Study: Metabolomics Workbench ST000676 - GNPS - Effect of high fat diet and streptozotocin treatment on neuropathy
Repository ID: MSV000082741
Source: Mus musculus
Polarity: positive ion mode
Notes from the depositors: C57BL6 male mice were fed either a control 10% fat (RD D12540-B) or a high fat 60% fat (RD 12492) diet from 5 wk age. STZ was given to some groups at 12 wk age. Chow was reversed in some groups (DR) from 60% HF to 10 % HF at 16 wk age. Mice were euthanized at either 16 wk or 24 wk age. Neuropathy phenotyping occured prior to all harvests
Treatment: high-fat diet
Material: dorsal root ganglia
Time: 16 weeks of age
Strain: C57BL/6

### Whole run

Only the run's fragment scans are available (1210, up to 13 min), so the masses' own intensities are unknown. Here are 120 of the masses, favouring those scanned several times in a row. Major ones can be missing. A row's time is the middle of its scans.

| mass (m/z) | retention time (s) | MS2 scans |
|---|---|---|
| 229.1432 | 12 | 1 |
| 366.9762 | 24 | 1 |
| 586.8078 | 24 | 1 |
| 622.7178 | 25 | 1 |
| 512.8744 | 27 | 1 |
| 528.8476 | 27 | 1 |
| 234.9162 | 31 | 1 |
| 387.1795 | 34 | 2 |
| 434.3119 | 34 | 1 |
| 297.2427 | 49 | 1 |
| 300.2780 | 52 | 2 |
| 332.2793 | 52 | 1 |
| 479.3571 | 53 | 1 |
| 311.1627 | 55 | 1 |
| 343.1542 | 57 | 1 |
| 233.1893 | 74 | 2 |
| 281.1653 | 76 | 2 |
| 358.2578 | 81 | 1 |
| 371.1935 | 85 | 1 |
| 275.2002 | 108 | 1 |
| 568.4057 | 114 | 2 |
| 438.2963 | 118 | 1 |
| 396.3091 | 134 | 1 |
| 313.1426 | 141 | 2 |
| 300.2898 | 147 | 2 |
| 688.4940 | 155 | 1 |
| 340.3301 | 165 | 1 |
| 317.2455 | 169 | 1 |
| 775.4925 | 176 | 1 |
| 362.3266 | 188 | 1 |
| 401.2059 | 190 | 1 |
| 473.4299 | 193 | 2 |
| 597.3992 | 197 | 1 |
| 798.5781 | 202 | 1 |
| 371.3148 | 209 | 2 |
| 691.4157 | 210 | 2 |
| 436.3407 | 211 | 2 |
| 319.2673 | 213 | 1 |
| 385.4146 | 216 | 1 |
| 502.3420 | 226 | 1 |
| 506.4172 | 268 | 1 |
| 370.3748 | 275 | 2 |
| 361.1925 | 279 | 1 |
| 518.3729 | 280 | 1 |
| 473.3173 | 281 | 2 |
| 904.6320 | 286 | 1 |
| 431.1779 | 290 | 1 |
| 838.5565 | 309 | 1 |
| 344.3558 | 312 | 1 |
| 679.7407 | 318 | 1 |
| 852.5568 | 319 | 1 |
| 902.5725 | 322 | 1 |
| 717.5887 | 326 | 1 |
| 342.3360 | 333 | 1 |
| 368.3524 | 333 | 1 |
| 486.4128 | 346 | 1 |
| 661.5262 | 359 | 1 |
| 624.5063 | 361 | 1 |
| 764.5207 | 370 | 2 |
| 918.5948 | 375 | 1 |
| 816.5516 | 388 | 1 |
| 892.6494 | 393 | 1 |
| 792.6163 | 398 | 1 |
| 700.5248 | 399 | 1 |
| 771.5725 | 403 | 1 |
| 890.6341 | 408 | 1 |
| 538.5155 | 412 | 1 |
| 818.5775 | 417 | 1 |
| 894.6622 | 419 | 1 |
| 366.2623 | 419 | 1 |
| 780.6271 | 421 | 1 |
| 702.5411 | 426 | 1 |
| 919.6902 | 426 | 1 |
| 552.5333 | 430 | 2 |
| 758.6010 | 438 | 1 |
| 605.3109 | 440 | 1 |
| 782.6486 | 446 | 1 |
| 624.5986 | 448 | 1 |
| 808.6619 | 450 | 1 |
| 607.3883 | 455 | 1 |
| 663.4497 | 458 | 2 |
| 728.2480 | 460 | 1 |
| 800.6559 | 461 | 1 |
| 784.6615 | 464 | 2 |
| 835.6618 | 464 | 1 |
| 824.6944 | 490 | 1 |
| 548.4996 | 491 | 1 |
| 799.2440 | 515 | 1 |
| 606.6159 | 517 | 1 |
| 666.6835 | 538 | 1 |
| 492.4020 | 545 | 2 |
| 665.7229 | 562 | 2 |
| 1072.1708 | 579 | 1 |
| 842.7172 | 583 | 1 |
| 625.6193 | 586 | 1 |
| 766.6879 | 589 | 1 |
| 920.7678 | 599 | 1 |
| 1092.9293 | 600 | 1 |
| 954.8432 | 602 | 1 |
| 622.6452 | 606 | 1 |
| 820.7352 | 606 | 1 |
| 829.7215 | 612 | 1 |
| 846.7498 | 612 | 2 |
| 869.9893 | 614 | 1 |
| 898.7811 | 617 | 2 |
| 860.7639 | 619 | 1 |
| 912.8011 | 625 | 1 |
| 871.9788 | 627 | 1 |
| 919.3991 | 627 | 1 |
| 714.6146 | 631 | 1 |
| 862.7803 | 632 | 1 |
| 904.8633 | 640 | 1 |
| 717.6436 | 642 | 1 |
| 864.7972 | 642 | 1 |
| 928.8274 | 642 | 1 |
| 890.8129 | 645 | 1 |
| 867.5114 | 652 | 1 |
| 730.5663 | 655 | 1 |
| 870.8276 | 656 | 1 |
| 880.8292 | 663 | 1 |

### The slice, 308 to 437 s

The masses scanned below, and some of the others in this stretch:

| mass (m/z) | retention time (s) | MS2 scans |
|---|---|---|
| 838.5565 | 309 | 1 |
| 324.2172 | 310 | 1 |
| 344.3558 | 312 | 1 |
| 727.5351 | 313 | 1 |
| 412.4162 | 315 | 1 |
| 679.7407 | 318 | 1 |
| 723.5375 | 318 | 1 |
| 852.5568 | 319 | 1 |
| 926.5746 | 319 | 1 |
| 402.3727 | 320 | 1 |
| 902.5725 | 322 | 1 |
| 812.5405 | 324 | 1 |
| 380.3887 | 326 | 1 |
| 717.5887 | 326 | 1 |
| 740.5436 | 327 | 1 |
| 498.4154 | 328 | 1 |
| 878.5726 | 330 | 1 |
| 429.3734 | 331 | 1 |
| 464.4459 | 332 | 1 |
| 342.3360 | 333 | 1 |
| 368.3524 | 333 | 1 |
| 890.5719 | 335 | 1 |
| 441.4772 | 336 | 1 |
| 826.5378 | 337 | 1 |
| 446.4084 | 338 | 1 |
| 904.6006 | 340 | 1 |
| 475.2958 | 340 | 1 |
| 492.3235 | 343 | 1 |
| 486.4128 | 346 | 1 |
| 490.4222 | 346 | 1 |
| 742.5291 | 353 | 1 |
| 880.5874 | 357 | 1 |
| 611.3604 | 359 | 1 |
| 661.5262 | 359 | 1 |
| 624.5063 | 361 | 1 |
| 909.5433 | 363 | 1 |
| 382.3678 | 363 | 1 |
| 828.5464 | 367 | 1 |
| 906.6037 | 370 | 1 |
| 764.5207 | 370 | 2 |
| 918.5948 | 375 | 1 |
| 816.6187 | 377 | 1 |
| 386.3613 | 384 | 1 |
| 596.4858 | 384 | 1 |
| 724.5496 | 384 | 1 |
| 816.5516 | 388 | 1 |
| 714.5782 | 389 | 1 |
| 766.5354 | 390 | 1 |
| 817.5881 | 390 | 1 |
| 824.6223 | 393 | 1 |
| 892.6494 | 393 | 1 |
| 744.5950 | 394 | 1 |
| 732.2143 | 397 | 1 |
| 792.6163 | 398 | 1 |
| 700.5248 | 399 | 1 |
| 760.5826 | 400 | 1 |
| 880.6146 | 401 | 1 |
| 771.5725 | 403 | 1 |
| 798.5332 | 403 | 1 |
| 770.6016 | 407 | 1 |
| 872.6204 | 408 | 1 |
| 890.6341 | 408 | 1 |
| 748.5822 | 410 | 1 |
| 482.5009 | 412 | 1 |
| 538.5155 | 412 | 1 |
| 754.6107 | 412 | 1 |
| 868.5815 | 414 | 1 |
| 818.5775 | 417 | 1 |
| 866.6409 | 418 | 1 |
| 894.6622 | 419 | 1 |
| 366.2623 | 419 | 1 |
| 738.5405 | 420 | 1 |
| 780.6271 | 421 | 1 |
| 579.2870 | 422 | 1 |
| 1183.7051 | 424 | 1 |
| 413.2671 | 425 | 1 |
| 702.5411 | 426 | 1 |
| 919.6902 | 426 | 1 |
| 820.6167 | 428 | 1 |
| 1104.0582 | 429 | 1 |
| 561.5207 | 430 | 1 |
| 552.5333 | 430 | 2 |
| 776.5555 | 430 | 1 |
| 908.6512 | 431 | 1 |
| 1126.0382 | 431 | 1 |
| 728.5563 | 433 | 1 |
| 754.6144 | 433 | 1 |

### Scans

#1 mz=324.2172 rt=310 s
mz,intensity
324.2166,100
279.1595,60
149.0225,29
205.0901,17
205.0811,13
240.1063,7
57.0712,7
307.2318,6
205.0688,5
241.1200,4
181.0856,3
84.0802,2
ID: Ion formula C18H30NO4+; adduct and structure open.
Peak assignments: 324.2166 C18H30NO4+ (precursor); 279.1595 C16H23O4+ loss of C2H7N; 181.0856 C10H13O3+ loss of C8H17NO; 149.0225 C8H5O3+

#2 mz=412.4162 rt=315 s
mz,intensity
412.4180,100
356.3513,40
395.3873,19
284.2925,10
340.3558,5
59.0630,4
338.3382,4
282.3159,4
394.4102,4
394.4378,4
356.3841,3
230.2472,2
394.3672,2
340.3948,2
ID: Tentative formulas, best first: C26H54NO2+, score 0.68. Top candidate: [M+H]+ of C26H53NO2. Under C26H54NO2+: fragment formulas: 395.3873 C26H51O2+, 356.3513 C22H46NO2+, 340.3948 C23H50N+, 340.3558 C22H46NO+, 282.3159 C19H40N+, 230.2472 C14H32NO+. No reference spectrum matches.

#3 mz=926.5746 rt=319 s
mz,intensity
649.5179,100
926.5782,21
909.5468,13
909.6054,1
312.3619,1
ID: Ion C49H85NO13P+, likely [M+NH4]+ of C49H81O13P; structure open. Likely class: Glycerophospholipids.
Peak assignments: 926.5782 C49H85NO13P+ (precursor); 909.5468 C49H82O13P+ loss of NH3

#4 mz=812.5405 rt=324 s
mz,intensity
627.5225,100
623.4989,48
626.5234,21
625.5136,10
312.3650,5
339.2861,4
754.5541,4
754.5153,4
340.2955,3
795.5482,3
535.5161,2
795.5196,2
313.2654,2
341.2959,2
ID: Ion formula C44H79NO10P+; adduct and structure open. Likely class: Glycerophospholipids.
Peak assignments: 626.5234 C37H73NO4P+ loss of C7H6O6; 312.3650 C21H46N+

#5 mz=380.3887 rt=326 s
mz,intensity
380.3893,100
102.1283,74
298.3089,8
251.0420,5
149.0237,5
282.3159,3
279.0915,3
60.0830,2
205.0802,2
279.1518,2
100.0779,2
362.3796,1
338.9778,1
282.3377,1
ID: Ion formula C25H50NO+; adduct and structure open.
Peak assignments: 380.3893 C25H50NO+ (precursor); 298.3089 C19H40NO+ loss of C6H10; 282.3159 C19H40N+ loss of C6H10O; 102.1283 C6H16N+

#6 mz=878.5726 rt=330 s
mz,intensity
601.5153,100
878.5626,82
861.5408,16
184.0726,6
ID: Ion C45H85NO13P+, likely [M+NH4]+ of C45H81O13P; structure open.
Peak assignments: 184.0726 C5H15NO4P+

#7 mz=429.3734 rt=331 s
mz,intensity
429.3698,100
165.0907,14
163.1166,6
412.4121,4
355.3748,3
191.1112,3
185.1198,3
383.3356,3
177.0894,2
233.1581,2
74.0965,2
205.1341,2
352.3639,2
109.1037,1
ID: Ion formula C29H49O2+; adduct and structure open. A better scan would help confirm this.

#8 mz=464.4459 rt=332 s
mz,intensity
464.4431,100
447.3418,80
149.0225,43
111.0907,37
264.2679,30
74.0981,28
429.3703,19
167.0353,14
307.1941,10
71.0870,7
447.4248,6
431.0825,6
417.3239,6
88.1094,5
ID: [M+H-H2O]+ of Cer 18:1;O2/12:0, C30H59NO3 (rule-based lipid annotation).
Peak assignments: 464.4431 C30H58NO2+ (precursor); 264.2679 C18H34N+

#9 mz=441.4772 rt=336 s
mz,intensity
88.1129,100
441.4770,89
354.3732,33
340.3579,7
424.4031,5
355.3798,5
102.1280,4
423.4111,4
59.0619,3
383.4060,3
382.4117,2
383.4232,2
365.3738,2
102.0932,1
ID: By mass alone: 88.1129 C5H14N+. Tentative formulas, best first: C28H61N2O+, score 0.43. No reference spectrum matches.

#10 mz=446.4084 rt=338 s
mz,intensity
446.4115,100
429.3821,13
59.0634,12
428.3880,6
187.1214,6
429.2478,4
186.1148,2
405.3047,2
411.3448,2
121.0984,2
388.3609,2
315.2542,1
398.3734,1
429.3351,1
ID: Ion formula probably C28H52N3O+.

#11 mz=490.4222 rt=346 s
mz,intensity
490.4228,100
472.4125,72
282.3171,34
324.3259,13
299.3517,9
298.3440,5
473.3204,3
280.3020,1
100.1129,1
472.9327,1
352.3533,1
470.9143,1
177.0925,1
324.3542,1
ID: Ion formula C31H56NO3+; adduct and structure open.
Peak assignments: 490.4228 C31H56NO3+ (precursor); 472.4125 C31H54NO2+ loss of H2O; 324.3259 C21H42NO+ loss of C10H14O2; 282.3171 C19H40N+

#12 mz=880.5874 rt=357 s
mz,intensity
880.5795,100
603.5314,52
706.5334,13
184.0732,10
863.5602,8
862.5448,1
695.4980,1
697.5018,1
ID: Precursor ion composition C45H87NO13P+; no structure assigned.
Peak assignments: 863.5602 C45H84O13P+ loss of NH3; 706.5334 C38H77NO8P+ loss of C7H10O5; 184.0732 C5H15NO4P+

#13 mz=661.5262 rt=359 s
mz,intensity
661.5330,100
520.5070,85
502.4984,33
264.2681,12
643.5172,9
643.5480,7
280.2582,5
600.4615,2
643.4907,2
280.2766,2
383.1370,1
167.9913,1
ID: Likely the lipid PE-Cer 34:1;O2 (C36H73N2O6P, [M+H]+).
Peak assignments: 661.5330 C36H74N2O6P+ (precursor); 643.5172 C36H72N2O5P+ loss of H2O; 520.5070 C34H66NO2+ loss of C2H8NO4P; 502.4984 C34H64NO+; 264.2681 C18H34N+

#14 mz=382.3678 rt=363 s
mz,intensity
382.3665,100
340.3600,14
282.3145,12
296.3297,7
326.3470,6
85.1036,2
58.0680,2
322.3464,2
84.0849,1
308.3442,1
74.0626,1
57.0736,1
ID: Ion formula C24H48NO2+; adduct and structure open.
Peak assignments: 382.3665 C24H48NO2+ (precursor); 340.3600 C22H46NO+ loss of C2H2O; 322.3464 C22H44N+ loss of C2H4O2; 296.3297 C20H42N+ loss of C4H6O2; 282.3145 C19H40N+ loss of C5H8O2

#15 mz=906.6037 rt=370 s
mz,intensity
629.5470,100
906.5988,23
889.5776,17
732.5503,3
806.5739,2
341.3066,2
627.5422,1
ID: [M+NH4]+ of PI 38:3, C47H85O13P (rule-based lipid annotation).
Peak assignments: 906.5988 C47H89NO13P+ (precursor); 889.5776 C47H86O13P+ loss of NH3

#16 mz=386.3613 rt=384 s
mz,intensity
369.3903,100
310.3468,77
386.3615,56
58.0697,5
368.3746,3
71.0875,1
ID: Ion formula C23H48NO3+; adduct and structure open.

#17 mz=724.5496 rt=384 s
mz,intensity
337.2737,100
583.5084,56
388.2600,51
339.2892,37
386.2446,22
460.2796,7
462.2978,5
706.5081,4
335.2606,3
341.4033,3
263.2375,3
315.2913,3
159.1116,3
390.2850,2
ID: Tentative formulas, best first: C45H74NO6+, score 0.74. Top candidate: [M+H]+ of C45H73NO6. Under C45H74NO6+: assigned product ions: 583.5084 C39H67O3+, 339.2892 C21H39O3+, 337.2737 C21H37O3+. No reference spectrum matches.

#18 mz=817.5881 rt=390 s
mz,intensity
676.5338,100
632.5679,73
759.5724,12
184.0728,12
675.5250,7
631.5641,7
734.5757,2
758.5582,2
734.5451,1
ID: A weak lead: PC O-38:5, C46H84NO7P, [M+Na]+. What was isolated is the M+1 isotope of that ion.

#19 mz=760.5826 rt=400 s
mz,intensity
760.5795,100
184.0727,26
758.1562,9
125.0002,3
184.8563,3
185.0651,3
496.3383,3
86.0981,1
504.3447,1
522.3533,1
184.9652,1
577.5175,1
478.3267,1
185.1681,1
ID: PC 34:1, C42H82NO8P, [M+H]+; phosphatidylcholine by its class-specific fragments.
Peak assignments: 760.5795 C42H83NO8P+ (precursor); 577.5175 C37H69O4+ loss of C5H14NO4P; 522.3533 C26H53NO7P+; 504.3447 C26H51NO6P+; 496.3383 C24H51NO7P+; 478.3267 C24H49NO6P+; 184.0727 C5H15NO4P+; 125.0002 C2H6O4P+

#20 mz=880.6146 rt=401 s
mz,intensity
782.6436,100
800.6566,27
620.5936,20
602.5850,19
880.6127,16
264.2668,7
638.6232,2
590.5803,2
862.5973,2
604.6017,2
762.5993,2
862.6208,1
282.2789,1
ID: Ion formula C46H90NO12S+; adduct and structure open.

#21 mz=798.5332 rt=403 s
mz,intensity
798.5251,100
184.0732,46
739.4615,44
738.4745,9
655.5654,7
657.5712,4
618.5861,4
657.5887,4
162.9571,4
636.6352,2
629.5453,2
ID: Elutes with scan 19, and the two masses fit one molecule, C42H82NO8P, as [M+H]+ there and [M+K]+ here. Likely the lipid PC 34:1 (C42H82NO8P, [M+K]+).
Peak assignments: 162.9571 C2H5KO4P+

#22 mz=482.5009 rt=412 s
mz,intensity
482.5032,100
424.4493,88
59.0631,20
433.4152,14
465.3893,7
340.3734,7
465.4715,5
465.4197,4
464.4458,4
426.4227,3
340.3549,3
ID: Tentative formulas, best first: C30H64N3O+, score 0.57. Top candidate: [M+H]+ of C30H63N3O. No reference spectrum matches.

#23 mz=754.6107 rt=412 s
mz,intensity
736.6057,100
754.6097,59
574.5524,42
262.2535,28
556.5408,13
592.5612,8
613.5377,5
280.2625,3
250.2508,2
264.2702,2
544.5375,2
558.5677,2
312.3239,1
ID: Precursor loses H2O to 736.6057, C6H12O6 to 574.5524. Formula: undetermined. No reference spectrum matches.

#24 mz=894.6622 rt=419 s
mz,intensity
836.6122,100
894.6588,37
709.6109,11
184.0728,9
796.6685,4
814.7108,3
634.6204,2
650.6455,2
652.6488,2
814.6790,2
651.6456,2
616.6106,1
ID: Ion formula probably C49H93NNaO11+. This ion alone may not settle the call. Much of the strong signal is not assigned to this ion.

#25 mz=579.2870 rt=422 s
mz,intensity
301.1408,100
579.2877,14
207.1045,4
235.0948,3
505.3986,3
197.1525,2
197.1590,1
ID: Ion formula probably C32H44NaO8+. A better scan would help confirm this.
Peak assignments: 579.2877 C32H44NaO8+ (precursor); 301.1408 C16H22NaO4+

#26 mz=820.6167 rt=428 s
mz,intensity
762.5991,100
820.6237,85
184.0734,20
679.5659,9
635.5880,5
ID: Ion formula probably C48H87NO7P+. A better scan would help confirm this.

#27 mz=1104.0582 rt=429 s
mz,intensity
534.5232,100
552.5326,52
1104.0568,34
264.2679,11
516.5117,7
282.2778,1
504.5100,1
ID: Ion formula probably C70H139N2O6+. Much of the strong signal is not assigned to this ion.

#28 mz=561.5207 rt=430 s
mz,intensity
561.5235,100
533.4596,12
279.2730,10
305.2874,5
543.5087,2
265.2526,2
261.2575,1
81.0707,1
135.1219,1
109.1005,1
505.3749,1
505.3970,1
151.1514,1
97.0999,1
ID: By mass alone: 81.0707 C6H9+. Formula: undetermined. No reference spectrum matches.

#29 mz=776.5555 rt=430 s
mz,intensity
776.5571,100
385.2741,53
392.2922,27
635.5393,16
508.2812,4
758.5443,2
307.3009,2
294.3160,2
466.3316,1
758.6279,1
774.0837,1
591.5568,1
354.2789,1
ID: A weak lead: PE O-40:7, C45H78NO7P, [M+H]+.
Peak assignments: 776.5571 C45H79NO7P+ (precursor); 635.5393 C43H71O3+ loss of C2H8NO4P; 508.2812 C27H43NO6P+

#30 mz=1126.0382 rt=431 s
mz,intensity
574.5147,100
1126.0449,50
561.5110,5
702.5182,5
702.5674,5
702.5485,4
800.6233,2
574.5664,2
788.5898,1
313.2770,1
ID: Ion formula probably C70H138N2NaO6+. This ion alone may not settle the call. Much of the strong signal is not assigned to this ion.

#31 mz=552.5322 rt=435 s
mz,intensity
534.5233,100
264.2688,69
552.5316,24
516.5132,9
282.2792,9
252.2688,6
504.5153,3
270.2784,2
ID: Fragments are those of a ceramide. Mass fits Cer 18:1;O2/17:0, C35H69NO3, as [M+H]+. Double-bond positions are not determined.
Peak assignments: 552.5316 C35H70NO3+ (precursor); 534.5233 C35H68NO2+ loss of H2O; 516.5132 C35H66NO+ loss of 2 H2O; 282.2792 C18H36NO+; 264.2688 C18H34N+; 252.2688 C17H34N+

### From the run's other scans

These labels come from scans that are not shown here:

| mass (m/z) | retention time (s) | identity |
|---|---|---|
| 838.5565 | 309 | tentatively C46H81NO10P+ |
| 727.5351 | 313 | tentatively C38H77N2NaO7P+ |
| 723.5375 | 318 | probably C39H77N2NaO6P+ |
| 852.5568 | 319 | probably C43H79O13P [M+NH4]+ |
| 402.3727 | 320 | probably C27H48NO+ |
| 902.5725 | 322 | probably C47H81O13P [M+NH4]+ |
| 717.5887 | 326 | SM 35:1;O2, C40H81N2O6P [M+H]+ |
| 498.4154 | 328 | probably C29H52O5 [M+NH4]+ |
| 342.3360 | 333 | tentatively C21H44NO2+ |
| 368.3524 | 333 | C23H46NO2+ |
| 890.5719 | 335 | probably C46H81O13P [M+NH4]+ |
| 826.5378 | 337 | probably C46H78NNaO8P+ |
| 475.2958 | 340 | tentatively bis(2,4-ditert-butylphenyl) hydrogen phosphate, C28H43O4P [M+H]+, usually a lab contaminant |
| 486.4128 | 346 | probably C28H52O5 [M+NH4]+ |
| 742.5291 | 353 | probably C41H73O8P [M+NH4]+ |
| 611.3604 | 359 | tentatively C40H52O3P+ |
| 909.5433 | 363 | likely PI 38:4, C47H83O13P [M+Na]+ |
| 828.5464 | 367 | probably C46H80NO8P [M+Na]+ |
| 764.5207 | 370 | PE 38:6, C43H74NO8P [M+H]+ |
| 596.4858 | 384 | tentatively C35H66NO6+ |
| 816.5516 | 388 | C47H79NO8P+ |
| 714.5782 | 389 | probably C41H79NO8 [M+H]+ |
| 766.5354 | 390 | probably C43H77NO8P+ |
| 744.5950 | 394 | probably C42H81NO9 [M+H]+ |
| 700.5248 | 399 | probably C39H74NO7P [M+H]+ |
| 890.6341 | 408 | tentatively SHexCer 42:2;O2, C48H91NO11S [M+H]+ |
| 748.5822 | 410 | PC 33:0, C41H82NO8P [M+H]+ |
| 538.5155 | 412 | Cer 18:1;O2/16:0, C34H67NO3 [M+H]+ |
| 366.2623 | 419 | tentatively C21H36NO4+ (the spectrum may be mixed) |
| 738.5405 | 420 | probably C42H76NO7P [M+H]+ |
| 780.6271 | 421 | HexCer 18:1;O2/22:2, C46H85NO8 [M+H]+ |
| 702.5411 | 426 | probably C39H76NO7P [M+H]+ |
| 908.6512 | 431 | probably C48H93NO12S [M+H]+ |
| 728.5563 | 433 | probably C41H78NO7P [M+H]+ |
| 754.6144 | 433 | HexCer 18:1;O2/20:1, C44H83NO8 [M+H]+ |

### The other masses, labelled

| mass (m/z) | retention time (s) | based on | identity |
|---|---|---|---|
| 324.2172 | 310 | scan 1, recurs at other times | C18H30NO4+ (perhaps background, or a peak's tail) |
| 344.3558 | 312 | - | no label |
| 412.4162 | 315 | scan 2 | no label |
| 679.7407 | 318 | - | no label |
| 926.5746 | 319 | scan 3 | probably C49H81O13P [M+NH4]+ |
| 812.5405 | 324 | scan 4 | C44H79NO10P+ |
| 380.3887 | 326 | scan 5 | C25H50NO+ |
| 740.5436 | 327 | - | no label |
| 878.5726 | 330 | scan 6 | probably C45H81O13P [M+NH4]+ |
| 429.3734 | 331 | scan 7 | probably C29H49O2+ |
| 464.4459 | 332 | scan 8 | Cer 18:1;O2/12:0, C30H59NO3 [M+H-H2O]+ |
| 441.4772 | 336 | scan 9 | no label |
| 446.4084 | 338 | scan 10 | tentatively C28H52N3O+ |
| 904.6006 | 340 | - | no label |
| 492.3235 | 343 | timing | probably [M+NH4]+ of the molecule that gives 475.2958 (C28H43O4P), usually a lab contaminant |
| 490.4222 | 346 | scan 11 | C31H56NO3+ |
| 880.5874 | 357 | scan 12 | C45H87NO13P+ |
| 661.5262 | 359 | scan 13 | likely PE-Cer 34:1;O2, C36H73N2O6P [M+H]+ |
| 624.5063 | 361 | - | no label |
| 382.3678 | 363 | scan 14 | C24H48NO2+ |
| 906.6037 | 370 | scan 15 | PI 38:3, C47H85O13P [M+NH4]+ |
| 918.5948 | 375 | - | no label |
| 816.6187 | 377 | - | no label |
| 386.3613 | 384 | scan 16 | probably C23H48NO3+ |
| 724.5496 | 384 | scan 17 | no label |
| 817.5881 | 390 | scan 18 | perhaps an isotope peak of C46H84NNaO7P+ |
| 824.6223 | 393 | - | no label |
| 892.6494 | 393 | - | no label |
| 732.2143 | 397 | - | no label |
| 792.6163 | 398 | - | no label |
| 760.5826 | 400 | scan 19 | PC 34:1, C42H82NO8P [M+H]+ |
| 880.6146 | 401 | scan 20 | probably C46H90NO12S+ |
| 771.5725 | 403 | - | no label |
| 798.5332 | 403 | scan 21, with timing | probably [M+K]+ of the molecule that gives 760.5826 (PC 34:1) |
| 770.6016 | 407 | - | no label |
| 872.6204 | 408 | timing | probably [M+H-H2O]+ of the molecule that gives 890.6341 (tentatively SHexCer 42:2;O2) |
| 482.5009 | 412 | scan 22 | no label |
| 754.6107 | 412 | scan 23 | no label |
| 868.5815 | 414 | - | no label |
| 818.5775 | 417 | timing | probably [M+K]+ of the molecule that gives 780.6271 (HexCer 18:1;O2/22:2) |
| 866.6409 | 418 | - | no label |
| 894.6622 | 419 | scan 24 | tentatively C49H93NNaO11+ (the spectrum may be mixed) |
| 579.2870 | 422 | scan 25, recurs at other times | tentatively C32H44NaO8+ (perhaps background, or a peak's tail) |
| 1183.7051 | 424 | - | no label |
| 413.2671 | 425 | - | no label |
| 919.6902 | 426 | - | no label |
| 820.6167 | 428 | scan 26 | tentatively C48H87NO7P+ |
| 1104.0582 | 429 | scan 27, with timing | probably [2M+H]+ of the molecule that gives 552.5333 (Cer 18:1;O2/17:0) |
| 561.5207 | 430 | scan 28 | no label |
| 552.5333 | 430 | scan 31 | Cer 18:1;O2/17:0, C35H69NO3 [M+H]+ |
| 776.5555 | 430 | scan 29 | tentatively PE O-40:7, C45H78NO7P [M+H]+ |
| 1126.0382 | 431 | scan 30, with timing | probably [2M+Na]+ of the molecule that gives 552.5333 (Cer 18:1;O2/17:0) |

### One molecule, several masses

- At 340 s, 2 masses probably come from one molecule, tentatively bis(2,4-ditert-butylphenyl) hydrogen phosphate (C28H43O4P), usually a lab contaminant: 475.2958 [M+H]+ and 492.3235 [M+NH4]+.
- At 400 s, 2 masses probably come from one molecule, PC 34:1 (C42H82NO8P): 760.5826 [M+H]+ and 798.5332 [M+K]+.
- At 408 s, 2 masses probably come from one molecule, tentatively SHexCer 42:2;O2 (C48H91NO11S): 890.6341 [M+H]+ and 872.6204 [M+H-H2O]+.
- At 421 s, 2 masses probably come from one molecule, HexCer 18:1;O2/22:2 (C46H85NO8): 780.6271 [M+H]+ and 818.5775 [M+K]+.
- At 430 s, 3 masses probably come from one molecule, Cer 18:1;O2/17:0 (C35H69NO3): 552.5333 [M+H]+, 1104.0582 [2M+H]+ and 1126.0382 [2M+Na]+.